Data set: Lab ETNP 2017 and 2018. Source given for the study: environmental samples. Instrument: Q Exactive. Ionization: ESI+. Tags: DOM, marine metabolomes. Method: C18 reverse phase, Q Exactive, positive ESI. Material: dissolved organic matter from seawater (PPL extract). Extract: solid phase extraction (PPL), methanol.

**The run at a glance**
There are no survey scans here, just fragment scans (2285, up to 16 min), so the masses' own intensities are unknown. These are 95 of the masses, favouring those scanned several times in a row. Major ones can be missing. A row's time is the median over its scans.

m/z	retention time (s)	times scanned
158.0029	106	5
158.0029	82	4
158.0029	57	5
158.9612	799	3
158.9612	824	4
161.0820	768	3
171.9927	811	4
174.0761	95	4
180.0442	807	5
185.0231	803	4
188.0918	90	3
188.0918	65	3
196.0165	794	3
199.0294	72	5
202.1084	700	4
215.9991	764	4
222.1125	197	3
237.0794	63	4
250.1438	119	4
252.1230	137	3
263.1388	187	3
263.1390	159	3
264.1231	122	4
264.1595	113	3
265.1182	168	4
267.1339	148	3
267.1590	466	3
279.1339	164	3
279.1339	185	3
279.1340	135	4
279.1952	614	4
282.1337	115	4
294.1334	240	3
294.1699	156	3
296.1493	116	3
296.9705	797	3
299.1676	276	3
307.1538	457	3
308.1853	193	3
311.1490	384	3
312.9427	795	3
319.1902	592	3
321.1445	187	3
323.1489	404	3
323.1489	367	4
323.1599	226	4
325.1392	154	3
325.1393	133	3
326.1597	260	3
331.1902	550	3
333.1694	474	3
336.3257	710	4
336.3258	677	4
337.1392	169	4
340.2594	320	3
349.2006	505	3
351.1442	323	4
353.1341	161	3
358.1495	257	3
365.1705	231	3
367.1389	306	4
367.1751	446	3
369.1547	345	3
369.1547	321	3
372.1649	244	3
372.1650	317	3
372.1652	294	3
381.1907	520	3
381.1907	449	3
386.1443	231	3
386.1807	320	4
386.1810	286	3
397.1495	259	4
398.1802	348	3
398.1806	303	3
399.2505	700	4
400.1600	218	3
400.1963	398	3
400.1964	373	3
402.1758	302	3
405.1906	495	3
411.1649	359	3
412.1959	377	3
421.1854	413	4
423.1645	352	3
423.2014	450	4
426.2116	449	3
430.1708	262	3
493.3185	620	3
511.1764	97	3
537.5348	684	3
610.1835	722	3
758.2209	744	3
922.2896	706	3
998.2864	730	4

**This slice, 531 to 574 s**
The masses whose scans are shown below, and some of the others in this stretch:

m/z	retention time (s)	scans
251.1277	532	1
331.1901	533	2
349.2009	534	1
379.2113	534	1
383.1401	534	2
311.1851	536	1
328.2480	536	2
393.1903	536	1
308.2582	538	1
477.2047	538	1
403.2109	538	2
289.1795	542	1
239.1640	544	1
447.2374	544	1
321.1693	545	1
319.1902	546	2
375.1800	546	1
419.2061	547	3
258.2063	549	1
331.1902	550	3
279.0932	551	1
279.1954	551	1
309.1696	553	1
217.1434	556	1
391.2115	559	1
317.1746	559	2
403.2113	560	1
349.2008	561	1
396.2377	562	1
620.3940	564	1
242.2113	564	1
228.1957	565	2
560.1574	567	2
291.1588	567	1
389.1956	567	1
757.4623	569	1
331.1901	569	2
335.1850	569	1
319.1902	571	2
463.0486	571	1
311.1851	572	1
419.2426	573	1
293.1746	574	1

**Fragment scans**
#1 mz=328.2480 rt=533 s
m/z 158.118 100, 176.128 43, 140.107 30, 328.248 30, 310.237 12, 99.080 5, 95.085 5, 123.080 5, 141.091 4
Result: C18H33NO4, [M+H]+, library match (level 2). SMILES C1(=O)CCCCCCCC(C)OC(=O)CC(O)C(CC(C)C)N1.
Peak assignments: 123.080 C8H11O+; 140.107 C8H14NO+; 158.118 C8H16NO2+; 176.128 C8H18NO3+; 310.237 C18H32NO3+ (loss of H2O); 328.248 C18H34NO4+ precursor

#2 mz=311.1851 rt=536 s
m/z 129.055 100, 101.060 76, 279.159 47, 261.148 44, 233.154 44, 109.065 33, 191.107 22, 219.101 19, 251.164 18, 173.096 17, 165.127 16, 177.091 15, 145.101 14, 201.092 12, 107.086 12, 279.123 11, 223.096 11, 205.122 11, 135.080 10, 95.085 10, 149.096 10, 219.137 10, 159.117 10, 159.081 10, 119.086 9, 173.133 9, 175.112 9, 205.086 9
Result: Composition C17H27O5+; not identified further.
Peak assignments: 95.085 C7H11+; 101.060 C5H9O2+; 107.086 C8H11+; 109.065 C7H9O+; 119.086 C9H11+; 129.055 C6H9O3+; 135.080 C9H11O+; 145.101 C11H13+; 149.096 C10H13O+; 159.081 C11H11O+; 159.117 C12H15+; 165.127 C11H17O+; 173.133 C13H17+; 175.112 C12H15O+; 177.091 C11H13O2+; 191.107 C12H15O2+; 205.122 C13H17O2+; 219.137 C14H19O2+ (loss of C3H8O3); 223.096 C12H15O4+ (loss of C5H12O); 233.154 C15H21O2+ (loss of C2H6O3); 251.164 C15H23O3+ (loss of C2H4O2); 261.148 C16H21O3+; 279.159 C16H23O4+ (loss of CH4O)

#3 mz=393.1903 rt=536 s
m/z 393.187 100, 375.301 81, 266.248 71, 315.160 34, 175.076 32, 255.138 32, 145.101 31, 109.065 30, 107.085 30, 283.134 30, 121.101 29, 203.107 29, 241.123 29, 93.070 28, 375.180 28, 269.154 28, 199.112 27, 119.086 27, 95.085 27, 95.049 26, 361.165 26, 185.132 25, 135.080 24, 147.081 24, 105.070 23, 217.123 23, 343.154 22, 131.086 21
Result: Losses from the precursor: H2O to 375.180, CH4O to 361.165. Small ions: 145.101 C11H13+, 135.080 C9H11O+, 131.086 C10H11+, 121.101 C9H13+, 119.086 C9H11+, 109.065 C7H9O+, 107.085 C8H11+, 105.070 C8H9+, 95.085 C7H11+, 95.049 C6H7O+, 93.070 C7H9+.

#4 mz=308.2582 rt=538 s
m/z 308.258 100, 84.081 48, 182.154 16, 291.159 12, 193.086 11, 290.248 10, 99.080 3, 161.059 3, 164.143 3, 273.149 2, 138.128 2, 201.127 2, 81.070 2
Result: Composition C19H34NO2+; not identified further.
Peak assignments: 81.070 C6H9+; 84.081 C5H10N+; 99.080 C6H11O+; 138.128 C9H16N+; 164.143 C11H18N+; 182.154 C11H20NO+; 290.248 C19H32NO+ (loss of H2O); 308.258 C19H34NO2+ precursor

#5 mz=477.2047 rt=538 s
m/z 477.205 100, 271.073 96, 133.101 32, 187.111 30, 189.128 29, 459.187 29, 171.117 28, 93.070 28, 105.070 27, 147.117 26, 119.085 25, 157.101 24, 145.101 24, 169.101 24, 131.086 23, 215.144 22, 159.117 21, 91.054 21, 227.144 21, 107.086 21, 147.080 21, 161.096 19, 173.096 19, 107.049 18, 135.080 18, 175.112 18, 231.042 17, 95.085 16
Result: Small ions: 171.117 C13H15+, 169.101 C13H13+, 159.117 C12H15+, 157.101 C12H13+, 147.117 C11H15+, 145.101 C11H13+, 135.080 C9H11O+, 131.086 C10H11+, 119.085 C9H11+, 107.086 C8H11+, 107.049 C7H7O+, 105.070 C8H9+, 95.085 C7H11+, 93.070 C7H9+, 91.054 C7H7+. Often a marker: 91.054 (benzyl or tropylium); isomers are possible.

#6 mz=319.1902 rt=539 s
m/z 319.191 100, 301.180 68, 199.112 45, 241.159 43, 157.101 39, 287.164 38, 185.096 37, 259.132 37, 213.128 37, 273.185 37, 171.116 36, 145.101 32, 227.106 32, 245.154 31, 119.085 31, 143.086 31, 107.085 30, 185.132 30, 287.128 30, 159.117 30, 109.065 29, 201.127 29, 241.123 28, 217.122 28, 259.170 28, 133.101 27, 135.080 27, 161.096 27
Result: Composition C19H27O4+; not identified further.
Peak assignments: 107.085 C8H11+; 109.065 C7H9O+; 119.085 C9H11+; 133.101 C10H13+; 135.080 C9H11O+; 143.086 C11H11+; 145.101 C11H13+; 157.101 C12H13+; 159.117 C12H15+; 161.096 C11H13O+; 171.116 C13H15+; 185.096 C13H13O+; 185.132 C14H17+; 199.112 C14H15O+; 201.127 C14H17O+; 213.128 C15H17O+; 217.122 C14H17O2+; 241.123 C16H17O2+; 241.159 C17H21O+ (loss of C2H6O3); 245.154 C16H21O2+ (loss of C3H6O2); 259.170 C17H23O2+ (loss of C2H4O2); 273.185 C18H25O2+ (loss of CH2O2); 287.164 C18H23O3+ (loss of CH4O); 301.180 C19H25O3+ (loss of H2O); 319.191 C19H27O4+ precursor

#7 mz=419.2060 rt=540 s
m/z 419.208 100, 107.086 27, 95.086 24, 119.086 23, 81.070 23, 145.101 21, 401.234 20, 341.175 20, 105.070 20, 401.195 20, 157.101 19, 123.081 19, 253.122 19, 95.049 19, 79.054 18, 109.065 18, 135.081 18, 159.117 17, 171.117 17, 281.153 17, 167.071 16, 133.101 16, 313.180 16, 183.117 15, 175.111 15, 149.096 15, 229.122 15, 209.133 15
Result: Ion C23H31O7+, likely [M+H]+ of C23H30O7; structure open.
Peak assignments: 79.054 C6H7+; 81.070 C6H9+; 95.049 C6H7O+; 95.086 C7H11+; 105.070 C8H9+; 107.086 C8H11+; 109.065 C7H9O+; 119.086 C9H11+; 123.081 C8H11O+; 133.101 C10H13+; 135.081 C9H11O+; 145.101 C11H13+; 149.096 C10H13O+; 157.101 C12H13+; 159.117 C12H15+; 167.071 C9H11O3+; 171.117 C13H15+; 175.111 C12H15O+; 183.117 C14H15+; 209.133 C16H17+; 229.122 C15H17O2+; 253.122 C17H17O2+; 281.153 C19H21O2+; 313.180 C20H25O3+; 341.175 C21H25O4+ (loss of C2H6O3); 401.195 C23H29O6+ (loss of H2O); 419.208 C23H31O7+ precursor

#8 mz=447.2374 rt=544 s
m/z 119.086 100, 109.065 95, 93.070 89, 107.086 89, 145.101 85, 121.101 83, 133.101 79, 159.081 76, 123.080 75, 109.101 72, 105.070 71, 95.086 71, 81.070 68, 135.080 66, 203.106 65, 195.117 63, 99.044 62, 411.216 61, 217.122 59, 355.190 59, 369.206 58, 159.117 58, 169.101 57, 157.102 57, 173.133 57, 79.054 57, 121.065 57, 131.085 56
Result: Ion C25H35O7+, likely [M+H]+ of C25H34O7; structure open.
Candidates for C25H34O7 [M+H]+, with the chance of each: Atranone B, COC1=C(C(C)C)C2CC=C(C)C3OC(C)(O)C4C(=O)OC(=C(C)CCC2(C)OC1=O)C34, p=0.15; Atranone U, COC1(C)OC2C(C)=CCC3=C(C(C)C)C(O)C(=O)OC3(C)CCC(C)=C3OC(=O)C1C32, p=0.10; Hericinoid C, CC(C)C12CCC3(C)CCC4(C)C5OC6OCC7(O)OC8OC7C6(O)C5C8=CCC4C31O2, p=0.03; not listed, p=0.72
Peak assignments: 79.054 C6H7+; 81.070 C6H9+; 93.070 C7H9+; 95.086 C7H11+; 99.044 C5H7O2+; 105.070 C8H9+; 107.086 C8H11+; 109.065 C7H9O+; 109.101 C8H13+; 119.086 C9H11+; 121.065 C8H9O+; 121.101 C9H13+; 123.080 C8H11O+; 131.085 C10H11+; 133.101 C10H13+; 135.080 C9H11O+; 145.101 C11H13+; 157.102 C12H13+; 159.081 C11H11O+; 159.117 C12H15+; 169.101 C13H13+; 173.133 C13H17+; 195.117 C15H15+; 203.106 C13H15O2+; 217.122 C14H17O2+; 355.190 C22H27O4+ (loss of C3H8O3); 369.206 C23H29O4+ (loss of C2H6O3); 411.216 C25H31O5+ (loss of 2 H2O)

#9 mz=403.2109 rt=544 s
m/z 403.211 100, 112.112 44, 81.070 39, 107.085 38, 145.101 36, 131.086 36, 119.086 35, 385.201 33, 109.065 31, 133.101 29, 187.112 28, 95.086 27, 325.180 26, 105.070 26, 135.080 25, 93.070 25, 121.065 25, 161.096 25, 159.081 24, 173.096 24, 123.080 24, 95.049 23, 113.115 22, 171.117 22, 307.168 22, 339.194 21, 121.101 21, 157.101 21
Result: Ion C23H31O6+, likely [M+H]+ of C23H30O6; structure open.
Candidates for C23H30O6 [M+H]+, with the chance of each: Cortisone acetate, CC(=O)OCC(=O)C1(O)CCC2C3CCC4=CC(=O)CCC4(C)C3C(=O)CC21C, p=0.29; C=CCC1OC(=O)C2=C1C1CC3OC34C(O)C(C(C)C)C(O)C3OC34C1(C)CC2, p=0.03; not listed, p=0.68
Peak assignments: 81.070 C6H9+; 93.070 C7H9+; 95.049 C6H7O+; 95.086 C7H11+; 105.070 C8H9+; 107.085 C8H11+; 109.065 C7H9O+; 119.086 C9H11+; 121.065 C8H9O+; 121.101 C9H13+; 123.080 C8H11O+; 131.086 C10H11+; 133.101 C10H13+; 135.080 C9H11O+; 145.101 C11H13+; 157.101 C12H13+; 159.081 C11H11O+; 161.096 C11H13O+; 171.117 C13H15+; 173.096 C12H13O+; 187.112 C13H15O+; 307.168 C21H23O2+; 325.180 C21H25O3+ (loss of C2H6O3); 385.201 C23H29O5+ (loss of H2O); 403.211 C23H31O6+ precursor

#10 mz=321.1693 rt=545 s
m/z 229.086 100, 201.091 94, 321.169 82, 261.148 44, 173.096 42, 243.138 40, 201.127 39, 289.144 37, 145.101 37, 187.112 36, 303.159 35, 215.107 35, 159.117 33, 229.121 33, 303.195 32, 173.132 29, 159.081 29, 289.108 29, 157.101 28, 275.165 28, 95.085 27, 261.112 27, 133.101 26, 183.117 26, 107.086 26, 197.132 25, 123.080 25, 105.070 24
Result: Composition C18H25O5+; not identified further.
Peak assignments: 95.085 C7H11+; 105.070 C8H9+; 107.086 C8H11+; 123.080 C8H11O+; 133.101 C10H13+; 145.101 C11H13+; 157.101 C12H13+; 159.081 C11H11O+; 159.117 C12H15+; 173.096 C12H13O+; 173.132 C13H17+; 183.117 C14H15+; 187.112 C13H15O+; 197.132 C15H17+; 201.091 C13H13O2+; 201.127 C14H17O+; 215.107 C14H15O2+; 243.138 C16H19O2+ (loss of C2H6O3); 261.112 C15H17O4+ (loss of C3H8O); 261.148 C16H21O3+ (loss of C2H4O2); 275.165 C17H23O3+ (loss of CH2O2); 289.144 C17H21O4+ (loss of CH4O); 303.159 C18H23O4+ (loss of H2O); 321.169 C18H25O5+ precursor

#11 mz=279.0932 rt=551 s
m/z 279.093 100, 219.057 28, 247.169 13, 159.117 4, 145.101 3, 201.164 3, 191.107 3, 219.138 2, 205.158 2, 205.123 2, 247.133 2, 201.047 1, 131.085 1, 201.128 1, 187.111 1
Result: Composition C18H16OP+; not identified further.

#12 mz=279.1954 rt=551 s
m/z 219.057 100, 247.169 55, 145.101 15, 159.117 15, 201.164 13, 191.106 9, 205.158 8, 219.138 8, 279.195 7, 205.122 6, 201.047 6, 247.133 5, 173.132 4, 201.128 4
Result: Composition C17H27O3+; not identified further. This scan alone may not settle the call.

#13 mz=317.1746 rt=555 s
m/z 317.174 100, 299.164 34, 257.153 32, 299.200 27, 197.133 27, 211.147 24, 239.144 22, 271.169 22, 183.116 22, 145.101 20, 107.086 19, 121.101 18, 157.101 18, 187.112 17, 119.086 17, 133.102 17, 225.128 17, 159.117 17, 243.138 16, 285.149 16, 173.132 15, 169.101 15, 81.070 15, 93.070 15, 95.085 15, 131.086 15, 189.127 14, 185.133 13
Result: Ion C19H25O4+, likely [M+H]+ of C19H24O4; structure open.
Peak assignments: 81.070 C6H9+; 93.070 C7H9+; 95.085 C7H11+; 107.086 C8H11+; 119.086 C9H11+; 121.101 C9H13+; 131.086 C10H11+; 133.102 C10H13+; 145.101 C11H13+; 157.101 C12H13+; 159.117 C12H15+; 169.101 C13H13+; 173.132 C13H17+; 183.116 C14H15+; 185.133 C14H17+; 187.112 C13H15O+; 189.127 C13H17O+; 197.133 C15H17+; 211.147 C16H19+; 225.128 C16H17O+ (loss of C3H8O3); 239.144 C17H19O+ (loss of C2H6O3); 243.138 C16H19O2+ (loss of C3H6O2); 257.153 C17H21O2+ (loss of C2H4O2); 271.169 C18H23O2+ (loss of CH2O2); 285.149 C18H21O3+ (loss of CH4O); 299.164 C19H23O3+ (loss of H2O); 317.174 C19H25O4+ precursor

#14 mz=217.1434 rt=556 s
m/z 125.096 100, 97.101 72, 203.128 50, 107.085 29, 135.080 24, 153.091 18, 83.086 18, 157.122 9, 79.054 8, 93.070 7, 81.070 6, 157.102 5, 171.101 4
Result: [M+H]+ of C11H20O4, probably Dimethyl azelate, COC(=O)CCCCCCCC(=O)OC. Likely class: Fatty Acyls.
Candidates for C11H20O4 [M+H]+, with the chance of each: Dimethyl azelate, COC(=O)CCCCCCCC(=O)OC, p=0.71; 10-Methoxy-10-oxodecanoic acid, COC(=O)CCCCCCCCC(=O)O, p=0.04; not listed, p=0.25
Peak assignments: 79.054 C6H7+; 81.070 C6H9+; 83.086 C6H11+; 93.070 C7H9+; 97.101 C7H13+; 107.085 C8H11+; 125.096 C8H13O+ (loss of C3H8O3); 135.080 C9H11O+; 153.091 C9H13O2+; 157.122 C9H17O2+ from *CCCCCCCC(=O)OC; 171.101 C9H15O3+ (loss of C2H6O); 203.128 C10H19O4+ (loss of CH2)

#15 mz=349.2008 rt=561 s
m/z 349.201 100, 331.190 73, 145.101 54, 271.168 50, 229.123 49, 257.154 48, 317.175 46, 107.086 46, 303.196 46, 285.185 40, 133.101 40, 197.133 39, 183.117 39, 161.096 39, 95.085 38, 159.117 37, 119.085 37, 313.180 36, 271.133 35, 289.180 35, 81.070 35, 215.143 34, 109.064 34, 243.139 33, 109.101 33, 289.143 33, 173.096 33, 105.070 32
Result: Ion C20H29O5+, likely [M+H]+ of C20H28O5; structure open.
Peak assignments: 81.070 C6H9+; 95.085 C7H11+; 105.070 C8H9+; 107.086 C8H11+; 109.064 C7H9O+; 109.101 C8H13+; 119.085 C9H11+; 133.101 C10H13+; 145.101 C11H13+; 159.117 C12H15+; 161.096 C11H13O+; 173.096 C12H13O+; 183.117 C14H15+; 197.133 C15H17+; 215.143 C15H19O+; 229.123 C15H17O2+; 257.154 C17H21O2+ (loss of C3H8O3); 271.133 C17H19O3+; 285.185 C19H25O2+ (loss of CH2O2 + H2O); 289.143 C17H21O4+ (loss of C3H8O); 289.180 C18H25O3+ (loss of C2H4O2); 303.196 C19H27O3+ (loss of CH2O2); 313.180 C20H25O3+ (loss of 2 H2O); 317.175 C19H25O4+ (loss of CH4O); 331.190 C20H27O4+ (loss of H2O); 349.201 C20H29O5+ precursor

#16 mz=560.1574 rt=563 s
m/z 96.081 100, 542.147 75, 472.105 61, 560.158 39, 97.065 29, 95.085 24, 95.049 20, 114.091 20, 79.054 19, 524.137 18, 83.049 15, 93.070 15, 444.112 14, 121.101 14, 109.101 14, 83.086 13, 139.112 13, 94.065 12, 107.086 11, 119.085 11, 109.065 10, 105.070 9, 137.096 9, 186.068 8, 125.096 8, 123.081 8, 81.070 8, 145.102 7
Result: Tentative formulas, best first: C27H30NO10S+, score 0.72; C18H35KNO16+, score 0.09. If C27H30NO10S+: fragments: 542.147 C27H28NO9S+, 524.137 C27H26NO8S+, 472.105 C23H22NO8S+, 444.112 C22H22NO7S+, 145.102 C11H13+, 139.112 C9H15O+, 137.096 C9H13O+, 125.096 C8H13O+, 123.081 C8H11O+, 121.101 C9H13+, 119.085 C9H11+, 114.091 C6H12NO+, 109.101 C8H13+, 109.065 C7H9O+, 107.086 C8H11+, 105.070 C8H9+, 97.065 C6H9O+, 96.081 C6H10N+, 95.085 C7H11+, 95.049 C6H7O+, 94.065 C6H8N+, 93.070 C7H9+, 83.086 C6H11+, 83.049 C5H7O+, 81.070 C6H9+, 79.054 C6H7+. Losses from the precursor: H2O to 542.147, 2 H2O to 524.137.

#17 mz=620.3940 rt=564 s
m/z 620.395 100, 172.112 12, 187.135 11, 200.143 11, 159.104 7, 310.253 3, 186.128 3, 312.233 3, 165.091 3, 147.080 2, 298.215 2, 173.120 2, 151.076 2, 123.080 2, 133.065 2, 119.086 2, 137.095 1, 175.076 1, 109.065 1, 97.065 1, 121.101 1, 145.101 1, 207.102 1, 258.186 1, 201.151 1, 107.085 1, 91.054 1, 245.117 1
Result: Tentative formulas, best first: C38H54NO6+, score 0.77. If C38H54NO6+: assigned product ions: 312.233 C21H30NO+, 310.253 C22H32N+, 258.186 C17H24NO+, 245.117 C15H17O3+, 207.102 C12H15O3+, 200.143 C14H18N+, 186.128 C13H16N+, 175.076 C11H11O2+, 172.112 C12H14N+, 165.091 C10H13O2+, 151.076 C9H11O2+, 147.080 C10H11O+, 145.101 C11H13+, 137.095 C9H13O+, 133.065 C9H9O+, 123.080 C8H11O+, 121.101 C9H13+, 119.086 C9H11+, 109.065 C7H9O+, 107.085 C8H11+, 97.065 C6H9O+, 91.054 C7H7+.

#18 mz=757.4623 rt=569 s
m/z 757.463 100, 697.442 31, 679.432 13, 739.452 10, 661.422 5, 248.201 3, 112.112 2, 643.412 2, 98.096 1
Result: Ion C42H65N2O10+, likely [M+H]+ of C42H64N2O10; structure open.
Candidates for C42H64N2O10 [M+H]+, with the chance of each: CNCCNCC1(O)C2OC(=O)C=C2C2C(CC3(O)C2(C)CCC2C3(O)CC3CC(C(C)C4CCCC4)CCC4C(O)CCC2(C=O)C34OC(C)=O)C1O (in silico), p=0.05; CNCCNCC1(O)C2OC(=O)C=C2C2C(CC3(OC(C)=O)C2(C)CCC2C3(O)CC3CC(C(C)C4CCCC4)CCC4C(O)CCC2(C=O)C34O)C1O (in silico), p=0.03; CNCCNCC1(O)C2OC(=O)C=C2C2C(CC3(O)C2(C)CCC2C3(O)CC3CC(C(C)C4CCCC4)CCC4C(OC(C)=O)CCC2(C=O)C34O)C1O (in silico), p=0.03; not listed, p=0.89
Peak assignments: 98.096 C6H12N+; 112.112 C7H14N+; 248.201 C16H26NO+; 643.412 C40H55N2O5+; 661.422 C40H57N2O6+; 679.432 C40H59N2O7+ (loss of C2H6O3); 697.442 C40H61N2O8+ (loss of C2H4O2); 739.452 C42H63N2O9+ (loss of H2O); 757.463 C42H65N2O10+ precursor

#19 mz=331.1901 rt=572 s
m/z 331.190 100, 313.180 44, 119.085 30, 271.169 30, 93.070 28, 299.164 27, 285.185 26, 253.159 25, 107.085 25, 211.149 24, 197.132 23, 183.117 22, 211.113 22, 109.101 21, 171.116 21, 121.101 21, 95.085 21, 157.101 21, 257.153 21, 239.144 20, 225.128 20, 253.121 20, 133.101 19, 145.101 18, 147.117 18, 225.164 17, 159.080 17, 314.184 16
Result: Composition C20H27O4+; not identified further.
Candidates for C20H26O4 [M+H]+, with the chance of each: C=C1CC23CC1CCC2C1=CCCC(C)(C(=O)O)C1C3C(=O)OC, p=0.06; C=C1C(=O)C23CCC4C(C(=O)OC)CC(=O)CC4(C)C2CCC1C3, p=0.04; C=CC1=CC2C(=O)OC13C(C(=O)OC)C(C)(C=C)CCC3C2(C)C, p=0.03; not listed, p=0.87
Peak assignments: 93.070 C7H9+; 95.085 C7H11+; 107.085 C8H11+; 109.101 C8H13+; 119.085 C9H11+; 121.101 C9H13+; 133.101 C10H13+; 145.101 C11H13+; 147.117 C11H15+; 157.101 C12H13+; 159.080 C11H11O+; 171.116 C13H15+; 183.117 C14H15+; 197.132 C15H17+; 211.149 C16H19+; 225.128 C16H17O+; 225.164 C17H21+; 239.144 C17H19O+ (loss of C3H8O3); 253.159 C18H21O+ (loss of C2H6O3); 257.153 C17H21O2+ (loss of C3H6O2); 271.169 C18H23O2+ (loss of C2H4O2); 285.185 C19H25O2+ (loss of CH2O2); 299.164 C19H23O3+ (loss of CH4O); 313.180 C20H25O3+ (loss of H2O); 331.190 C20H27O4+ precursor

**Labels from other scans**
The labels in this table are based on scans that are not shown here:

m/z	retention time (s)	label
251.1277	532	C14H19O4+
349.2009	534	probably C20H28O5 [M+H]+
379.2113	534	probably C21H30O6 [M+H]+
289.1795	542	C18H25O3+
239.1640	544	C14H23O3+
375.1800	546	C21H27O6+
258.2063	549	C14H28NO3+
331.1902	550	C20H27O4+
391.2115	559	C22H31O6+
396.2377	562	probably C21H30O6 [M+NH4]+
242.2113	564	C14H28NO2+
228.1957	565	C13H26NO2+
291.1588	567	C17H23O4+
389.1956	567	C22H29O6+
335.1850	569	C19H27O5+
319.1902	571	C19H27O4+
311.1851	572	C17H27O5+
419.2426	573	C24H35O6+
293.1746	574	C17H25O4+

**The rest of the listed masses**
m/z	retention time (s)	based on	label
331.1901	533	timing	probably [M+H-H2O]+ of the molecule that gives 349.2009 (C20H28O5)
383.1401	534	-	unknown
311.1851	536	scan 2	C17H27O5+
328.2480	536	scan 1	putatively CC(C)CC1NC(=O)CCCCCCCC(C)OC(=O)CC1O, C18H33NO4 [M+H]+
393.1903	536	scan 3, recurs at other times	unknown (perhaps background, or a peak's tail)
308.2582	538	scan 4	C19H34NO2+
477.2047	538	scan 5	unknown
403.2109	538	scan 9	probably C23H30O6 [M+H]+
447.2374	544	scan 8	probably C25H34O7 [M+H]+
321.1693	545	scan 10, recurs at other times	C18H25O5+ (perhaps background, or a peak's tail)
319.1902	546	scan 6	C19H27O4+
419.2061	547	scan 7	probably C23H30O7 [M+H]+
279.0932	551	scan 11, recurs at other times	probably C18H16OP+ (perhaps background, or a peak's tail)
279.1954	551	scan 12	probably C17H27O3+
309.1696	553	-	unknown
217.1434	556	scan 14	likely Dimethyl azelate, C11H20O4 [M+H]+
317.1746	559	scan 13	probably C19H24O4 [M+H]+
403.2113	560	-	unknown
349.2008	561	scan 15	probably C20H28O5 [M+H]+
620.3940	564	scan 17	unknown
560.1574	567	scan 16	unknown
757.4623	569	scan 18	probably C42H64N2O10 [M+H]+
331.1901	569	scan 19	C20H27O4+
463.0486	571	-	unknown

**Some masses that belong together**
- At 534 s, 2 masses probably come from one molecule, C20H28O5: 349.2009 [M+H]+ and 331.1901 [M+H-H2O]+.